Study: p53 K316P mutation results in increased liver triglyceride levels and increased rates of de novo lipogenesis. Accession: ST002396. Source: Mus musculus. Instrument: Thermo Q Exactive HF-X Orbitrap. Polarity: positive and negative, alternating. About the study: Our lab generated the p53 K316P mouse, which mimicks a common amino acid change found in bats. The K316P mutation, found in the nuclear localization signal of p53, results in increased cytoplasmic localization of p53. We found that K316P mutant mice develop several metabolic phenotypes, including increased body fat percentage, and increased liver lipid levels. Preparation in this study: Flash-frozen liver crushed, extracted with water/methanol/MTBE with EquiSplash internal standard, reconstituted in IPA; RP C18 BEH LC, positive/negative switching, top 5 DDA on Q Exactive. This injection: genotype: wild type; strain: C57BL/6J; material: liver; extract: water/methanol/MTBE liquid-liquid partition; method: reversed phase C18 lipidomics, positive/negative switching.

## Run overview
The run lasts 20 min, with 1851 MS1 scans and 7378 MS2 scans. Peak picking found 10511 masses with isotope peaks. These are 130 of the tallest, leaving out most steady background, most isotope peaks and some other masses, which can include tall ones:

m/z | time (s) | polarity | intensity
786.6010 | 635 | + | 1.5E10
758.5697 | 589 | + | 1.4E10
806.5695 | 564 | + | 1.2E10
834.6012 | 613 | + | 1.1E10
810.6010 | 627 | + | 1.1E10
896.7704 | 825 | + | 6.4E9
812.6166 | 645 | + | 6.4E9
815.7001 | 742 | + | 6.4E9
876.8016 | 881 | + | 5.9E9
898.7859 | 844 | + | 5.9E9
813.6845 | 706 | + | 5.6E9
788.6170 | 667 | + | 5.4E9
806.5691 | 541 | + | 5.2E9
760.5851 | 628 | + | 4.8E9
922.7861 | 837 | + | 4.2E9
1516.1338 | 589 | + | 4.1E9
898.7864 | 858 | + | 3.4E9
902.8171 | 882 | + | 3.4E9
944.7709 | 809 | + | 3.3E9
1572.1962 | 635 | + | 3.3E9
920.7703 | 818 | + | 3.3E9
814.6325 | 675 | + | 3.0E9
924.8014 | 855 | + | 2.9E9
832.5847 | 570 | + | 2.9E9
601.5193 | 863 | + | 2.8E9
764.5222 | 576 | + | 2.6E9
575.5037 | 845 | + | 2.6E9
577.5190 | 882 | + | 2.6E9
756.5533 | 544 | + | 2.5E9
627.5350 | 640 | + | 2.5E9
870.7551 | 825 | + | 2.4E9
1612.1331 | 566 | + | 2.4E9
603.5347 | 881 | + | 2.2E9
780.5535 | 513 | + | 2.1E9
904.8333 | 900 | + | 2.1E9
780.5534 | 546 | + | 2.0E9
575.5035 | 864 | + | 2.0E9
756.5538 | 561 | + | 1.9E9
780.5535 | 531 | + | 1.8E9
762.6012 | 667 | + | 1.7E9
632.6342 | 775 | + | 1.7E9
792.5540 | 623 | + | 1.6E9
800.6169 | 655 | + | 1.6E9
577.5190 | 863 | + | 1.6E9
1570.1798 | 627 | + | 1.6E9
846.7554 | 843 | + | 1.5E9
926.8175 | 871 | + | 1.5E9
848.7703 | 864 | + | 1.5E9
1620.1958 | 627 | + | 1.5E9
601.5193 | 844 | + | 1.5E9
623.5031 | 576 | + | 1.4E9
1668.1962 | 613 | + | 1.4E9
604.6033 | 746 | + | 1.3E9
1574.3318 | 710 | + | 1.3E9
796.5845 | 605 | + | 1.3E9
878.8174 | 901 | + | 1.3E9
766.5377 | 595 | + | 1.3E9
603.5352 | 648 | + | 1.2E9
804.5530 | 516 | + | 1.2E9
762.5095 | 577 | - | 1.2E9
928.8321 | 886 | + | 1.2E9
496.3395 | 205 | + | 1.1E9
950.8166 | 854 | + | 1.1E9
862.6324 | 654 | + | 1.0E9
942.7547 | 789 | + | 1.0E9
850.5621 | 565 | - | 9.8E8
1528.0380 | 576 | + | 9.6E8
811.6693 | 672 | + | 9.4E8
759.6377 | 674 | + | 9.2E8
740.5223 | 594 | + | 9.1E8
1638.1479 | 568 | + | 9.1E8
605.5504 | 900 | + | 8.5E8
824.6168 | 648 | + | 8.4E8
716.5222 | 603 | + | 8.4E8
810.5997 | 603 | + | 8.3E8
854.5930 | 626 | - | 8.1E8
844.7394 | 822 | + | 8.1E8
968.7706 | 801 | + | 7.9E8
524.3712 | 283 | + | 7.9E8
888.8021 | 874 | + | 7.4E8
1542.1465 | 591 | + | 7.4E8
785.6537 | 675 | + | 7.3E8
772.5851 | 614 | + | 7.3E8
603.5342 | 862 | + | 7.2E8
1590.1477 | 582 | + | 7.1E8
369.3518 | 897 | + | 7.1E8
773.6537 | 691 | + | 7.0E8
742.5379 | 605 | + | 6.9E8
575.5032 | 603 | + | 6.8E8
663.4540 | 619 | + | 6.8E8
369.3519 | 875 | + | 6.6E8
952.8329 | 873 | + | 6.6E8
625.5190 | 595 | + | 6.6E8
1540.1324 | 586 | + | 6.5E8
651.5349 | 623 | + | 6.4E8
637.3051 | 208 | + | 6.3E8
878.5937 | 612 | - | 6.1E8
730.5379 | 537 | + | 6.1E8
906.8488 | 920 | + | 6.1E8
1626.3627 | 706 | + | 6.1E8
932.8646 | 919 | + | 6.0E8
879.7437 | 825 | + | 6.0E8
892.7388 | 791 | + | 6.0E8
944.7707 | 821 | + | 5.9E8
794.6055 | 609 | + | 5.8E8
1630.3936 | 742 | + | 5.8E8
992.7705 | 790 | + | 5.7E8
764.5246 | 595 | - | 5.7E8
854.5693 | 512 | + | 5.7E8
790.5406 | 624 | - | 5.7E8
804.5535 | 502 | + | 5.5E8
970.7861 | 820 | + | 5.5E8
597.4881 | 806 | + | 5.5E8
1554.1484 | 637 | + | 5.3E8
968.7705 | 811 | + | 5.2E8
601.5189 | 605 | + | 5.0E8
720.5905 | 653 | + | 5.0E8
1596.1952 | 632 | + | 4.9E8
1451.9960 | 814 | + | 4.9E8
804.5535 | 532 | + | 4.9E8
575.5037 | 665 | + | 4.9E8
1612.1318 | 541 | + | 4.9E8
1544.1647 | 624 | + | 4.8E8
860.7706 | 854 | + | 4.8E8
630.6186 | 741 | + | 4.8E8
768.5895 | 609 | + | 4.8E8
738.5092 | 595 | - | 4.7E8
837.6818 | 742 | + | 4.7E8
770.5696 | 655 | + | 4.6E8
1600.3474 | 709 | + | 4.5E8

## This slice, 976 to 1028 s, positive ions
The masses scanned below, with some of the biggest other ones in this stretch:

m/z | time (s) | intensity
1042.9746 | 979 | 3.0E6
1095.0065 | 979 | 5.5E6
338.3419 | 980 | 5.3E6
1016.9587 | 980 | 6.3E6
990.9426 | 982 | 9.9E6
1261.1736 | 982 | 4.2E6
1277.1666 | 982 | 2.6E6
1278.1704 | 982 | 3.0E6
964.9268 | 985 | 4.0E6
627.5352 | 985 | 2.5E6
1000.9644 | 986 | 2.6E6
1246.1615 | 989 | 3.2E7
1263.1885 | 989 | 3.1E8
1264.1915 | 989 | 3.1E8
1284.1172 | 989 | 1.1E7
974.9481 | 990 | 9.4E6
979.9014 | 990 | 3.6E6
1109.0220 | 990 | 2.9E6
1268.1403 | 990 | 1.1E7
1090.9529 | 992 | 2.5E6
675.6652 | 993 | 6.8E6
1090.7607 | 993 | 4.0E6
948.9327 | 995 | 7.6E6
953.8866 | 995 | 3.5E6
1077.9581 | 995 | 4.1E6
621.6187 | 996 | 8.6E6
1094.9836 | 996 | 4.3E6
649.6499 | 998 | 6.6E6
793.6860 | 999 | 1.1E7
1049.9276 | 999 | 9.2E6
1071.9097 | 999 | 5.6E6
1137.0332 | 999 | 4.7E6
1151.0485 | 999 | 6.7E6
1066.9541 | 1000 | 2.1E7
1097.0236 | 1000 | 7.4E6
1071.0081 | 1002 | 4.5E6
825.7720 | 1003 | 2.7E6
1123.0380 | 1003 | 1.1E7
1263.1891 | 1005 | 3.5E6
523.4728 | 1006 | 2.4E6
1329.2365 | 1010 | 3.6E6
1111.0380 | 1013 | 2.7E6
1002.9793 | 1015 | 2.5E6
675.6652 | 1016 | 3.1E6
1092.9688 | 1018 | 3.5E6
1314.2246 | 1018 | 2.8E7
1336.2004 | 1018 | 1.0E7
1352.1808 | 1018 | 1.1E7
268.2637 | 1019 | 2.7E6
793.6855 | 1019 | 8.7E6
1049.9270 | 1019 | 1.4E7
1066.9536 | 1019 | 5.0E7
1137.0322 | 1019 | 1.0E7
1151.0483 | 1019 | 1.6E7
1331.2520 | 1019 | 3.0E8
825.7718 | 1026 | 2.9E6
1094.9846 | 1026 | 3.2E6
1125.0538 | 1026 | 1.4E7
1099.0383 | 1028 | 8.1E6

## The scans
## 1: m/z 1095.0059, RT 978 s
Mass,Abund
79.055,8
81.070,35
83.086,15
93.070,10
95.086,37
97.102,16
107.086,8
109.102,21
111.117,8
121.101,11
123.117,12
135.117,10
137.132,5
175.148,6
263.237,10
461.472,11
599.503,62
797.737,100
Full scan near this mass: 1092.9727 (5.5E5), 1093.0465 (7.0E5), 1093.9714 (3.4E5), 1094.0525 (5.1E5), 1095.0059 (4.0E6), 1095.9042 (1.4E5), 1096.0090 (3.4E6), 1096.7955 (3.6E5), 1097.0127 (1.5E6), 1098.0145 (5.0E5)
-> Tentative composition C71H132NO6+.
Assigned peaks:
  797.737: C53H97O4+
  461.472: C32H61O+
  263.237: C18H31O+
  137.132: C10H17+
  135.117: C10H15+
  123.117: C9H15+
  121.101: C9H13+
  111.117: C8H15+
  109.102: C8H13+
  107.086: C8H11+
  97.102: C7H13+
  95.086: C7H11+
  93.070: C7H9+
  83.086: C6H11+
  81.070: C6H9+
  79.055: C6H7+

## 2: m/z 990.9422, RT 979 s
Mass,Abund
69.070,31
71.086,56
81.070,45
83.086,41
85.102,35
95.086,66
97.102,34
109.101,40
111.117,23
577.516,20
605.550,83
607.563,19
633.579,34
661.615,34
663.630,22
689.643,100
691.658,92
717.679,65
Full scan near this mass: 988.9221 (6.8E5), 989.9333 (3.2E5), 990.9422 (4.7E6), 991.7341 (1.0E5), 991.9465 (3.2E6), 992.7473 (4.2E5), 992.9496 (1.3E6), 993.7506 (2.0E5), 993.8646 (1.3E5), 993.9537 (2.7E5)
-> Composition C63H124NO6+; not identified further. (p = 0.99). Likely class: Glycerolipids.
Assigned peaks:
  717.679: C47H89O4+
  663.630: C43H83O4+
  661.615: C43H81O4+
  605.550: C39H73O4+
  111.117: C8H15+
  109.101: C8H13+
  97.102: C7H13+
  95.086: C7H11+
  85.102: C6H13+
  83.086: C6H11+
  81.070: C6H9+
  71.086: C5H11+
  69.070: C5H9+

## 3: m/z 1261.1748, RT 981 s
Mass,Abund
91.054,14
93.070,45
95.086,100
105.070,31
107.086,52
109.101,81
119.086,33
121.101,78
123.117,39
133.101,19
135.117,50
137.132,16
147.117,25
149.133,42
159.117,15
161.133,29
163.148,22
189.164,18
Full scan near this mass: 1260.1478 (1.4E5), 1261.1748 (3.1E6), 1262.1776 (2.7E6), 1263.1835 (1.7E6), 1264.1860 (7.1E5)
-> By mass alone: 161.133 C12H17+, 159.117 C12H15+, 149.133 C11H17+, 147.117 C11H15+, 137.132 C10H17+, 135.117 C10H15+, 133.101 C10H13+, 123.117 C9H15+, 121.101 C9H13+, 119.086 C9H11+, 109.101 C8H13+, 107.086 C8H11+, 105.070 C8H9+, 95.086 C7H11+, 93.070 C7H9+, 91.054 C7H7+. No formula scored well. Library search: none.

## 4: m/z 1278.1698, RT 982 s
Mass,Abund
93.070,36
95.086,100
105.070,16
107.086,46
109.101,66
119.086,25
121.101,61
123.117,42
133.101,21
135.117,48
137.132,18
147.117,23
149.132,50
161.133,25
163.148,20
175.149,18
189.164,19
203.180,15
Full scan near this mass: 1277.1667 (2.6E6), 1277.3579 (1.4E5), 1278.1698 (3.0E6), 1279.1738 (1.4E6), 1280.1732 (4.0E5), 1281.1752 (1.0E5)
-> By mass alone: 163.148 C12H19+, 161.133 C12H17+, 149.132 C11H17+, 147.117 C11H15+, 137.132 C10H17+, 135.117 C10H15+, 123.117 C9H15+, 121.101 C9H13+, 119.086 C9H11+, 109.101 C8H13+, 107.086 C8H11+, 105.070 C8H9+, 95.086 C7H11+, 93.070 C7H9+. No formula scored well. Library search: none.

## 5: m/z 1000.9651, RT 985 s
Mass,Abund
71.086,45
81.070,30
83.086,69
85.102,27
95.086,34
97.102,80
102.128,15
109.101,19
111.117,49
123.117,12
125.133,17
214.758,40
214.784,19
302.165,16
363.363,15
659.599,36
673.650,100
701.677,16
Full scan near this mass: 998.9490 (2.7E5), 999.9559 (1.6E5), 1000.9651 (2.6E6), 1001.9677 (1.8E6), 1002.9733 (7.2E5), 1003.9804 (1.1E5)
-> Ion C65H126NO5+, likely [M+NH4]+ of C65H122O5; structure open. (p = 0.94). Likely class: Glycerolipids.
Assigned peaks:
  673.650: C45H85O3+
  659.599: C43H79O4+
  363.363: C25H47O+
  125.133: C9H17+
  123.117: C9H15+
  111.117: C8H15+
  109.101: C8H13+
  97.102: C7H13+
  95.086: C7H11+
  85.102: C6H13+
  83.086: C6H11+
  81.070: C6H9+
  71.086: C5H11+

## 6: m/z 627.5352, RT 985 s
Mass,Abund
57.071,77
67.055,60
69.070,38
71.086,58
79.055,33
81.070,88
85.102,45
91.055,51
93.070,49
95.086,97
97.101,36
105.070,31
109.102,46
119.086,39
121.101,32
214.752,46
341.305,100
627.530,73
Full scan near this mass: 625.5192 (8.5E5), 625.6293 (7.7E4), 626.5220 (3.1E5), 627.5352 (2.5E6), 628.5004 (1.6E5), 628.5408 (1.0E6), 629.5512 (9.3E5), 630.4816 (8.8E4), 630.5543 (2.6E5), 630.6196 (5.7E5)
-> By mass alone: 121.101 C9H13+, 119.086 C9H11+, 109.102 C8H13+, 105.070 C8H9+, 97.101 C7H13+, 95.086 C7H11+, 93.070 C7H9+, 91.055 C7H7+, 85.102 C6H13+, 81.070 C6H9+, 79.055 C6H7+, 71.086 C5H11+, 69.070 C5H9+, 67.055 C5H7+, 57.071 C4H9+. Possible markers: 91.055 (benzyl or tropylium). No formula scored well. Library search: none.

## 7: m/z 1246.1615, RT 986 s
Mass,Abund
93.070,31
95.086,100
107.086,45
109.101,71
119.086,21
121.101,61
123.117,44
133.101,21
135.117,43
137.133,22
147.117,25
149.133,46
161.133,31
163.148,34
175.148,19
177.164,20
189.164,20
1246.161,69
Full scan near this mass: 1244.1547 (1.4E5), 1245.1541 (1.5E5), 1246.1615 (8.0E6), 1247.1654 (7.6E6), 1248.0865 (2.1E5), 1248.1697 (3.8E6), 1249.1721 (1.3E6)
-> Ion C90H149O+, likely [M+H]+ of C90H148O; structure open. (p = 0.80).
Assigned peaks:
  1246.161: precursor
  189.164: C14H21+
  177.164: C13H21+
  175.148: C13H19+
  163.148: C12H19+
  161.133: C12H17+
  149.133: C11H17+
  147.117: C11H15+
  137.133: C10H17+
  135.117: C10H15+
  133.101: C10H13+
  123.117: C9H15+
  121.101: C9H13+
  119.086: C9H11+
  109.101: C8H13+
  107.086: C8H11+
  95.086: C7H11+
  93.070: C7H9+
Possible structures for C90H148O [M+H]+ (probability):
  Dolichol-18, CC(C)=CCCC(C)=CCCC(C)=CCCC(C)=CCCC(C)=CCCC(C)=CCCC(C)=CCCC(C)=CCCC(C)=CCCC(C)=CCCC(C)=CCCC(C)=CCCC(C)=CCCC(C)=CCCC(C)=CCCC(C)=CCCC(C)=CCCC(C)CCO, p=0.47
  something else, p=0.53

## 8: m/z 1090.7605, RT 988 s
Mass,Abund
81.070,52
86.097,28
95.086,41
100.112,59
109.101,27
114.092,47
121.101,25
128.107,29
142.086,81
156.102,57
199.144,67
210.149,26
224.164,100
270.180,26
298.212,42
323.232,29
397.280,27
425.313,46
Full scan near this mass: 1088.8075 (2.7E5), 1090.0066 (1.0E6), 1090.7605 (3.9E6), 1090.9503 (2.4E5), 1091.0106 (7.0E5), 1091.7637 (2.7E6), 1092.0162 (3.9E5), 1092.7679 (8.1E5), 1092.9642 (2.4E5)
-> Ion C55H100N11O11+, likely [M+H]+ of C55H99N11O11; structure open. (p = 0.76).
Assigned peaks:
  323.232: C14H27N8O+
  270.180: C9H20N9O+
  224.164: C13H22NO2+
  210.149: C12H20NO2+
  199.144: C10H19N2O2+
  156.102: C8H14NO2+
  142.086: C7H12NO2+
  128.107: C7H14NO+
  121.101: C9H13+
  114.092: C6H12NO+
  109.101: C8H13+
  100.112: C6H14N+
  95.086: C7H11+
  86.097: C5H12N+
  81.070: C6H9+
Possible structures for C55H99N11O11 [M+H]+ (probability):
  CCC1NC(=O)CN(C)C(=O)C(C(C)C)N(C)C(=O)C(CC(C)C)N(C)C(=O)C(CC(C)C)N(C)C(=O)C(C)NC(=O)C(C)NC(=O)C(CC(C)C)N(C)C(=O)C(C(C)C)NC(=O)C(CC(C)C)N(C)C(=O)CN(C)C1=O, p=0.17
  something else, p=0.83

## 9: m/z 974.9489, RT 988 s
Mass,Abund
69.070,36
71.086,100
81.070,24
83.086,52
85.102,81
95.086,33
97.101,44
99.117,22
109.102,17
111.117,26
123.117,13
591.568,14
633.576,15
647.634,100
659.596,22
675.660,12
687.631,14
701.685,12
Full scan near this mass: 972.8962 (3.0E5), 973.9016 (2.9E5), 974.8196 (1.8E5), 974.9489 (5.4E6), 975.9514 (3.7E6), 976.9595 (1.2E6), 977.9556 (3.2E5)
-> Ion C63H124NO5+, likely [M+NH4]+ of C63H120O5; structure open. (p = 0.93).
Assigned peaks:
  701.685: C47H89O3+
  647.634: C43H83O3+
  123.117: C9H15+
  111.117: C8H15+
  109.102: C8H13+
  99.117: C7H15+
  97.101: C7H13+
  95.086: C7H11+
  85.102: C6H13+
  83.086: C6H11+
  81.070: C6H9+
  71.086: C5H11+
  69.070: C5H9+

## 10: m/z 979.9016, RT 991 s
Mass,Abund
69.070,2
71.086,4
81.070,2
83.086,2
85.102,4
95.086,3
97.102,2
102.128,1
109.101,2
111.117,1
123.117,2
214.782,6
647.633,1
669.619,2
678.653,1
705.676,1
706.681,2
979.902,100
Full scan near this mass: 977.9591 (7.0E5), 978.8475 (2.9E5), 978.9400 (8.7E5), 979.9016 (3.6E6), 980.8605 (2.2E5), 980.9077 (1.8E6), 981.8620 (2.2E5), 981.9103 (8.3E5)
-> Elutes with scan 9, and the two masses fit one molecule, C63H120O5, as [M+NH4]+ there and [M+Na]+ here. So this ion is probably C63H120NaO5+.
Assigned peaks:
  979.902: precursor
  123.117: C9H15+
  111.117: C8H15+
  109.101: C8H13+
  97.102: C7H13+
  95.086: C7H11+
  85.102: C6H13+
  83.086: C6H11+
  81.070: C6H9+
  71.086: C5H11+
  69.070: C5H9+

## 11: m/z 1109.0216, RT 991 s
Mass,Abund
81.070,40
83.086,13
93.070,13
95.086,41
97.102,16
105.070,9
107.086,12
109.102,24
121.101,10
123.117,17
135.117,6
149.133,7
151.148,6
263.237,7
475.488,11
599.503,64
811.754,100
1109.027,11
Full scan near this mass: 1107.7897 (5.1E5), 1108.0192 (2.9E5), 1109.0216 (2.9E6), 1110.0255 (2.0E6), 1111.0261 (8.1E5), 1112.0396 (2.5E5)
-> Tentative composition C72H134NO6+.
Assigned peaks:
  1109.027: precursor
  811.754: C54H99O4+
  475.488: C33H63O+
  151.148: C11H19+
  149.133: C11H17+
  135.117: C10H15+
  123.117: C9H15+
  121.101: C9H13+
  109.102: C8H13+
  107.086: C8H11+
  105.070: C8H9+
  97.102: C7H13+
  95.086: C7H11+
  93.070: C7H9+
  83.086: C6H11+
  81.070: C6H9+

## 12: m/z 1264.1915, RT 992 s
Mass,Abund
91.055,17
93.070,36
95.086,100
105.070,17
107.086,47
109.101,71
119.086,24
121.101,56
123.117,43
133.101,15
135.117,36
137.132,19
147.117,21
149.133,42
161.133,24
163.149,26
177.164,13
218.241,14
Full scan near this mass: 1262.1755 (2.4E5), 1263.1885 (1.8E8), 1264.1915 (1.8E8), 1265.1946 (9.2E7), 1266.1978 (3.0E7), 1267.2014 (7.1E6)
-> By mass alone: 163.149 C12H19+, 161.133 C12H17+, 149.133 C11H17+, 147.117 C11H15+, 137.132 C10H17+, 135.117 C10H15+, 133.101 C10H13+, 123.117 C9H15+, 121.101 C9H13+, 119.086 C9H11+, 109.101 C8H13+, 107.086 C8H11+, 105.070 C8H9+, 95.086 C7H11+, 93.070 C7H9+, 91.055 C7H7+. Possible markers: 91.055 (benzyl or tropylium). No formula scored well. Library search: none.

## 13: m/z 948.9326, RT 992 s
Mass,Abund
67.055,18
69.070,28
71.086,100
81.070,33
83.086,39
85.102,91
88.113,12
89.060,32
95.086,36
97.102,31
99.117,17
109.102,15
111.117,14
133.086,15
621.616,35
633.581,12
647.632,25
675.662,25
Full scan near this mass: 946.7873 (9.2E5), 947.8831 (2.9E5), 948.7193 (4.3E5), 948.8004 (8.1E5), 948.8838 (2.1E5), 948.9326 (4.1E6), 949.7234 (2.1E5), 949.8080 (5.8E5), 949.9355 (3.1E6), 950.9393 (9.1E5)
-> Tentative composition C61H122NO5+.
Assigned peaks:
  111.117: C8H15+
  109.102: C8H13+
  99.117: C7H15+
  97.102: C7H13+
  95.086: C7H11+
  85.102: C6H13+
  83.086: C6H11+
  81.070: C6H9+
  71.086: C5H11+
  69.070: C5H9+
  67.055: C5H7+

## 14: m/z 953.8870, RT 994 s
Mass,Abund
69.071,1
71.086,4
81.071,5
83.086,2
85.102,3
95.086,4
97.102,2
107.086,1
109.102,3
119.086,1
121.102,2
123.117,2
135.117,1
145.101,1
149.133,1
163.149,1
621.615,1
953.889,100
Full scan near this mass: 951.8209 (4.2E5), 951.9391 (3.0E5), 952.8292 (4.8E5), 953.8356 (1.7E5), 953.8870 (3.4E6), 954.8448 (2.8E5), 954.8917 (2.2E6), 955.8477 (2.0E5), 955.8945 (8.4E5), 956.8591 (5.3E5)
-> By mass alone: 163.149 C12H19+, 149.133 C11H17+, 135.117 C10H15+, 123.117 C9H15+, 121.102 C9H13+, 119.086 C9H11+, 109.102 C8H13+, 107.086 C8H11+, 97.102 C7H13+, 95.086 C7H11+, 85.102 C6H13+, 83.086 C6H11+, 81.071 C6H9+, 71.086 C5H11+, 69.071 C5H9+. No formula scored well. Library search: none.

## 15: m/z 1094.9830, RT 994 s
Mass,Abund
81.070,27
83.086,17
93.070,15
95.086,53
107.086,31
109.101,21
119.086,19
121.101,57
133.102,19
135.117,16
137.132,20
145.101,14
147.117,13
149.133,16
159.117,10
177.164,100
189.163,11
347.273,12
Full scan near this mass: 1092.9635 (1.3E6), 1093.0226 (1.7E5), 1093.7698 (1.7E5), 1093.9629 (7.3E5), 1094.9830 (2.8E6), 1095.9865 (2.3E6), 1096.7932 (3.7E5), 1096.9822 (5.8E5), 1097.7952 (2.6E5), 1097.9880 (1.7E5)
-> By mass alone: 159.117 C12H15+, 149.133 C11H17+, 147.117 C11H15+, 145.101 C11H13+, 137.132 C10H17+, 135.117 C10H15+, 133.102 C10H13+, 121.101 C9H13+, 119.086 C9H11+, 109.101 C8H13+, 107.086 C8H11+, 95.086 C7H11+, 93.070 C7H9+, 83.086 C6H11+, 81.070 C6H9+. No formula scored well. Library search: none.

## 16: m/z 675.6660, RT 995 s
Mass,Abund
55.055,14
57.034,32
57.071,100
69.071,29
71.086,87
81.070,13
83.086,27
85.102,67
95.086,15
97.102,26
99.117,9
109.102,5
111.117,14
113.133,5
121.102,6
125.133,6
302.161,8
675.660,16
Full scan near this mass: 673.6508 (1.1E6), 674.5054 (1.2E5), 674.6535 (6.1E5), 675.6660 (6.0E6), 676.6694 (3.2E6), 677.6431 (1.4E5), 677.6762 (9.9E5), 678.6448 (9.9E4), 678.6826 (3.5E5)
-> Precursor ion composition C45H87O3+; no structure assigned.
Assigned peaks:
  675.660: precursor
  125.133: C9H17+
  121.102: C9H13+
  113.133: C8H17+
  111.117: C8H15+
  109.102: C8H13+
  99.117: C7H15+
  97.102: C7H13+
  95.086: C7H11+
  85.102: C6H13+
  83.086: C6H11+
  81.070: C6H9+
  71.086: C5H11+
  69.071: C5H9+
  57.071: C4H9+
  57.034: C3H5O+
  55.055: C4H7+

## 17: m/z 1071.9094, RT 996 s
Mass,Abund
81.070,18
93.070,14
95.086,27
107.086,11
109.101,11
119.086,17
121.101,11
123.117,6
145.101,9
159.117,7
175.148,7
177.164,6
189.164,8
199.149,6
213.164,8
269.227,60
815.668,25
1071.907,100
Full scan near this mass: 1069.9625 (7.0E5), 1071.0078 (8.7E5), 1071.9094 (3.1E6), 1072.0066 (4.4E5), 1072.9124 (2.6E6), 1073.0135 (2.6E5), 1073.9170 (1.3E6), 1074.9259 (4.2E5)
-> Tentative composition C72H120NaO4+. (p = 0.77).
Assigned peaks:
  1071.907: precursor
  815.668: C56H88NaO2+
  269.227: C20H29+
  213.164: C16H21+
  199.149: C15H19+
  189.164: C14H21+
  177.164: C13H21+
  175.148: C13H19+
  159.117: C12H15+
  145.101: C11H13+
  123.117: C9H15+
  121.101: C9H13+
  119.086: C9H11+
  109.101: C8H13+
  107.086: C8H11+
  95.086: C7H11+
  93.070: C7H9+
  81.070: C6H9+

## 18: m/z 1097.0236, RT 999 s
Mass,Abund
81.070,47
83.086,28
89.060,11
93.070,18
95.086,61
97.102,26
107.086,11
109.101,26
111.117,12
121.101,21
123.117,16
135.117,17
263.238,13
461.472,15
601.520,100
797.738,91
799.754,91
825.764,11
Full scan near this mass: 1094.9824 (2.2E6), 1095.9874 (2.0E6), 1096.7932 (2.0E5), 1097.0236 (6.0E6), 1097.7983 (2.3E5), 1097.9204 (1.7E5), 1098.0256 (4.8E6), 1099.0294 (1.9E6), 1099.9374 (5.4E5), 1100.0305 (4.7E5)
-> Composition C71H134NO6+; not identified further. (p = 0.92). Likely class: Glycerolipids.
Assigned peaks:
  825.764: C54H99NO4+•
  799.754: C53H99O4+
  797.738: C53H97O4+
  461.472: C32H61O+
  263.238: C18H31O+
  135.117: C10H15+
  123.117: C9H15+
  121.101: C9H13+
  111.117: C8H15+
  109.101: C8H13+
  107.086: C8H11+
  97.102: C7H13+
  95.086: C7H11+
  93.070: C7H9+
  83.086: C6H11+
  81.070: C6H9+

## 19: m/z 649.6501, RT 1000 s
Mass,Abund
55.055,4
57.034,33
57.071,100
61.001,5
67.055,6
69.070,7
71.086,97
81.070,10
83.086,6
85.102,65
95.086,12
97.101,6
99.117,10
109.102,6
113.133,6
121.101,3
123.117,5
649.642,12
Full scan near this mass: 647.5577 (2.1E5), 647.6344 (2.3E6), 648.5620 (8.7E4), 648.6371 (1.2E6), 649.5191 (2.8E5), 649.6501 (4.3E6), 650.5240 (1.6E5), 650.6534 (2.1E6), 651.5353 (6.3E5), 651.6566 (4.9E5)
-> Tentative formulas, best first: C43H85O3+, score 0.89. Top candidate: [M+H]+ of C43H84O3. Assuming C43H85O3+: assigned product ions: 123.117 C9H15+, 113.133 C8H17+, 109.102 C8H13+, 99.117 C7H15+, 97.101 C7H13+, 95.086 C7H11+, 85.102 C6H13+, 83.086 C6H11+, 81.070 C6H9+, 71.086 C5H11+, 69.070 C5H9+, 67.055 C5H7+, 57.071 C4H9+, 57.034 C3H5O+. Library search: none.

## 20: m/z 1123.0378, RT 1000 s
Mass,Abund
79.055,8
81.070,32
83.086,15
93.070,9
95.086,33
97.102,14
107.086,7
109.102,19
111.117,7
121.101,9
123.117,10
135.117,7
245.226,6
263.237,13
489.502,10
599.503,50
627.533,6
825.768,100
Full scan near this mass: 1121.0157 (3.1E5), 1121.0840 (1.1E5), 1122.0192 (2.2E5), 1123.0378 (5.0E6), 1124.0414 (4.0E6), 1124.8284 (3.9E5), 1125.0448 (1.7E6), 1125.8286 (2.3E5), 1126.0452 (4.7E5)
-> Tentative composition C73H136NO6+.
Assigned peaks:
  825.768: C55H101O4+
  263.237: C18H31O+
  135.117: C10H15+
  123.117: C9H15+
  121.101: C9H13+
  111.117: C8H15+
  109.102: C8H13+
  107.086: C8H11+
  97.102: C7H13+
  95.086: C7H11+
  93.070: C7H9+
  83.086: C6H11+
  81.070: C6H9+
  79.055: C6H7+

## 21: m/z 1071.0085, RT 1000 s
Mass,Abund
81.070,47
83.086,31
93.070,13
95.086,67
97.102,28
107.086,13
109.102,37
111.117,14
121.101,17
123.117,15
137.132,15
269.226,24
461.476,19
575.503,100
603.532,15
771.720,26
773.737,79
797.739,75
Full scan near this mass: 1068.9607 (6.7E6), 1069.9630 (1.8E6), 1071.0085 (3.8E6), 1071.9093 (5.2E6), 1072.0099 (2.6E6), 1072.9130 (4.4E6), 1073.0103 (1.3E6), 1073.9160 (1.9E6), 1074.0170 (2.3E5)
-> Tentative composition C69H132NO6+. (p = 0.58).
Assigned peaks:
  797.739: C53H97O4+
  773.737: C51H97O4+
  137.132: C10H17+
  123.117: C9H15+
  121.101: C9H13+
  111.117: C8H15+
  109.102: C8H13+
  107.086: C8H11+
  97.102: C7H13+
  95.086: C7H11+
  93.070: C7H9+
  83.086: C6H11+
  81.070: C6H9+

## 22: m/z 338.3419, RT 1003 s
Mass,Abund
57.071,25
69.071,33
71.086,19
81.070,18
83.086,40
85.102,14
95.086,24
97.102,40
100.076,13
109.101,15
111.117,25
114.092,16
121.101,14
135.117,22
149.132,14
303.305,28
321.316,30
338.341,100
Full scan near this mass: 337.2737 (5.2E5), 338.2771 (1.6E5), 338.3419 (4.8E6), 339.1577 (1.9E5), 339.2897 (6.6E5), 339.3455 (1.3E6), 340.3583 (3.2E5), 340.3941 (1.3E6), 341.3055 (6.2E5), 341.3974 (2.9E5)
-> Ion C22H44NO+, likely [M+H]+ of C22H43NO; structure open. (p = 0.96). Likely class: Fatty Acyls.
Assigned peaks:
  338.341: precursor
  321.316: C22H41O+ (NH3 lost)
  303.305: C22H39+ (H2O + NH3 lost)
  149.132: C11H17+
  135.117: C10H15+
  121.101: C9H13+
  114.092: C6H12NO+
  111.117: C8H15+
  109.101: C8H13+
  100.076: C5H10NO+
  97.102: C7H13+
  95.086: C7H11+
  85.102: C6H13+
  83.086: C6H11+
  81.070: C6H9+
  71.086: C5H11+
  69.071: C5H9+
  57.071: C4H9+

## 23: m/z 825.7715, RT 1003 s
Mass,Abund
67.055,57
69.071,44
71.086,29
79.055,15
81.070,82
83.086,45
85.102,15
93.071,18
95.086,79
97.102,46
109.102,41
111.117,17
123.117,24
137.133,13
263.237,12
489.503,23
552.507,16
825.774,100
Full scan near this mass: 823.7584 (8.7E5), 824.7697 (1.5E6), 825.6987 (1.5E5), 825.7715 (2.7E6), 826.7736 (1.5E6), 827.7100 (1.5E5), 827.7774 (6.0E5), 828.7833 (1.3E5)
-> By mass alone: 137.133 C10H17+, 123.117 C9H15+, 111.117 C8H15+, 109.102 C8H13+, 97.102 C7H13+, 95.086 C7H11+, 93.071 C7H9+, 85.102 C6H13+, 83.086 C6H11+, 81.070 C6H9+, 79.055 C6H7+, 71.086 C5H11+, 69.071 C5H9+, 67.055 C5H7+. No formula scored well. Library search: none.

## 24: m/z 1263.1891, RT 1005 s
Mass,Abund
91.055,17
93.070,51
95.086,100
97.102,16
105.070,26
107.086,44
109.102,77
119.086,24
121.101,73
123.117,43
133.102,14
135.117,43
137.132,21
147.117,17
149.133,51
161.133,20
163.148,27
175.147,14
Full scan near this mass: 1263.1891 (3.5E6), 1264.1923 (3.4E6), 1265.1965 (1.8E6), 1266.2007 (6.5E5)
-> Tentative composition C90H152NO+. Another ion of the same compound would help confirm this. (p = 0.63).
Assigned peaks:
  163.148: C12H19+
  161.133: C12H17+
  149.133: C11H17+
  147.117: C11H15+
  137.132: C10H17+
  135.117: C10H15+
  133.102: C10H13+
  123.117: C9H15+
  121.101: C9H13+
  119.086: C9H11+
  109.102: C8H13+
  107.086: C8H11+
  105.070: C8H9+
  97.102: C7H13+
  95.086: C7H11+
  93.070: C7H9+
  91.055: C7H7+

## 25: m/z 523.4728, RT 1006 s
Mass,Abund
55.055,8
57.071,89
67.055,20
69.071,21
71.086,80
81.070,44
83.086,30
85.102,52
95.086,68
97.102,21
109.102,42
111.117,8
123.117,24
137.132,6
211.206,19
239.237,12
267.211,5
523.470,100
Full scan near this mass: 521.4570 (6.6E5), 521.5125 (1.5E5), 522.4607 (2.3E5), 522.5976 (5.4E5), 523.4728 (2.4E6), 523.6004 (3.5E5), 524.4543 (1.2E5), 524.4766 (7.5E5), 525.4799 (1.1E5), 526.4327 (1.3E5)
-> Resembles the [M+H-H2O]+ spectrum of DG 34:1 (m/z 577.5190); the precursor differs by -C4H6. Ion formula C33H63O4+. The formula is firmer than the structure.
Assigned peaks:
  523.470: precursor
  239.237: C16H31O+
  211.206: C14H27O+
  137.132: C10H17+
  123.117: C9H15+
  111.117: C8H15+
  109.102: C8H13+
  97.102: C7H13+
  95.086: C7H11+
  85.102: C6H13+
  83.086: C6H11+
  81.070: C6H9+
  71.086: C5H11+
  69.071: C5H9+
  67.055: C5H7+
  57.071: C4H9+
  55.055: C4H7+

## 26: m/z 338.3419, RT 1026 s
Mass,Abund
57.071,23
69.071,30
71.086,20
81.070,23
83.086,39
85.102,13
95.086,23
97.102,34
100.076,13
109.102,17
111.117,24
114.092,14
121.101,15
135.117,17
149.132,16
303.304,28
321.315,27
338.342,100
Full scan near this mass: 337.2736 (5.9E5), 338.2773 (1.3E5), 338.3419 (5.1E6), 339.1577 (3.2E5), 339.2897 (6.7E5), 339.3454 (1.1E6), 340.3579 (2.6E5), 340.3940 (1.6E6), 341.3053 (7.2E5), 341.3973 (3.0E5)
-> [M+H]+ of FA 22:1 amide, C22H43NO; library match, given at the level the spectrum supports. The chain is known only by its carbons and double bonds.
Assigned peaks:
  338.342: precursor
  321.315: C22H41O+ (NH3 lost)
  149.132: C11H17+
  135.117: C10H15+
  121.101: C9H13+
  114.092: C6H12NO+
  111.117: C8H15+
  109.102: C8H13+
  100.076: C5H10NO+
  97.102: C7H13+
  95.086: C7H11+
  85.102: C6H13+
  83.086: C6H11+
  81.070: C6H9+
  71.086: C5H11+
  69.071: C5H9+
  57.071: C4H9+

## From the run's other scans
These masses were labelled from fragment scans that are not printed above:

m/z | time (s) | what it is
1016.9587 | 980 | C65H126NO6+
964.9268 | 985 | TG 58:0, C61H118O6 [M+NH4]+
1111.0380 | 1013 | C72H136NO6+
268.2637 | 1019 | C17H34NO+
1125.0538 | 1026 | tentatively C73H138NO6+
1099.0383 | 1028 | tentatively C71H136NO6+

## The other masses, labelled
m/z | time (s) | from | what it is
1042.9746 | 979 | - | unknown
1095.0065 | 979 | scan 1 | tentatively C71H132NO6+
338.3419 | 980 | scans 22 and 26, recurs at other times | putatively FA 22:1 amide, C22H43NO [M+H]+, usually a lab contaminant (perhaps background, or a peak's tail)
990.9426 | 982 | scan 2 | C63H124NO6+
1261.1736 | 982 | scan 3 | unknown
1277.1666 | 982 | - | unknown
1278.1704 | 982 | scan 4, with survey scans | probably an isotope peak of 1277.1666
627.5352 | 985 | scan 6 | unknown
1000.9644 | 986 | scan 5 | probably C65H122O5 [M+NH4]+
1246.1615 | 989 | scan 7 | probably C90H148O [M+H]+
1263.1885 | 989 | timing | probably [M+NH4]+ of the molecule that gives 1246.1615 (C90H148O)
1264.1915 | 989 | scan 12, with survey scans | probably an isotope peak of 1263.1885
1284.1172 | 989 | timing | probably [M+K]+ of the molecule that gives 1246.1615 (C90H148O)
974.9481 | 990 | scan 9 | probably C63H120O5 [M+NH4]+
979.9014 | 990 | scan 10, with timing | probably [M+Na]+ of the molecule that gives 974.9481 (C63H120O5)
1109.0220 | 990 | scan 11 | tentatively C72H134NO6+
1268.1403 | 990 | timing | probably [M+Na]+ of the molecule that gives 1246.1615 (C90H148O)
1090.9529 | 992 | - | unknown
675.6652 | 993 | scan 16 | C45H87O3+
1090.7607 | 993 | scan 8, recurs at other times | probably C55H99N11O11 [M+H]+ (perhaps background, or a peak's tail)
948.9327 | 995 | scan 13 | tentatively C61H122NO5+
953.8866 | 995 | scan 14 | unknown
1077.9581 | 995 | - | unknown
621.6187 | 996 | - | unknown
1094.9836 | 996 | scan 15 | unknown
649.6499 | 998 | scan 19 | unknown
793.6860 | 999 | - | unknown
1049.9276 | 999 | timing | probably [M+H]+ of the molecule that gives 1071.9097 (tentatively C72H120O4)
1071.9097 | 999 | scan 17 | tentatively C72H120NaO4+, which with 1049.9276 and 1066.9541 fits [M+Na]+ of C72H120O4
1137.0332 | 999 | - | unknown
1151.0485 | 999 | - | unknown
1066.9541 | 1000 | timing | probably [M+NH4]+ of the molecule that gives 1071.9097 (tentatively C72H120O4)
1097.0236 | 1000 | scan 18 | C71H134NO6+
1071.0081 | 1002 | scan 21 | tentatively C69H132NO6+
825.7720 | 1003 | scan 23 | unknown
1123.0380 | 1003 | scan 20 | tentatively C73H136NO6+
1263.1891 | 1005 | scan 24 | tentatively C90H152NO+
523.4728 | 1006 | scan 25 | C33H63O4+
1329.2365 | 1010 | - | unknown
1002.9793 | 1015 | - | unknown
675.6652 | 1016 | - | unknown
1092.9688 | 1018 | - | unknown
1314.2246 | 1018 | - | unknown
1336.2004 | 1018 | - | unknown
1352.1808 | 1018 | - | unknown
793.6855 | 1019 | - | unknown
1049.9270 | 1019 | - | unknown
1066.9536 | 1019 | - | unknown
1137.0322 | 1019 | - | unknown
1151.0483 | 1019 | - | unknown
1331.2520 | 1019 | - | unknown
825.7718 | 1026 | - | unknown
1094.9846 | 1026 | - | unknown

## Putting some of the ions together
- At 989 s, 4 masses probably come from one molecule, C90H148O: 1246.1615 [M+H]+, 1268.1403 [M+Na]+, 1263.1885 [M+NH4]+ and 1284.1172 [M+K]+.
- At 990 s, 2 masses probably come from one molecule, C63H120O5: 974.9481 [M+NH4]+ and 979.9014 [M+Na]+.
- At 999 s, 3 masses probably come from one molecule, C72H120O4: 1071.9097 [M+Na]+, 1049.9276 [M+H]+ and 1066.9541 [M+NH4]+.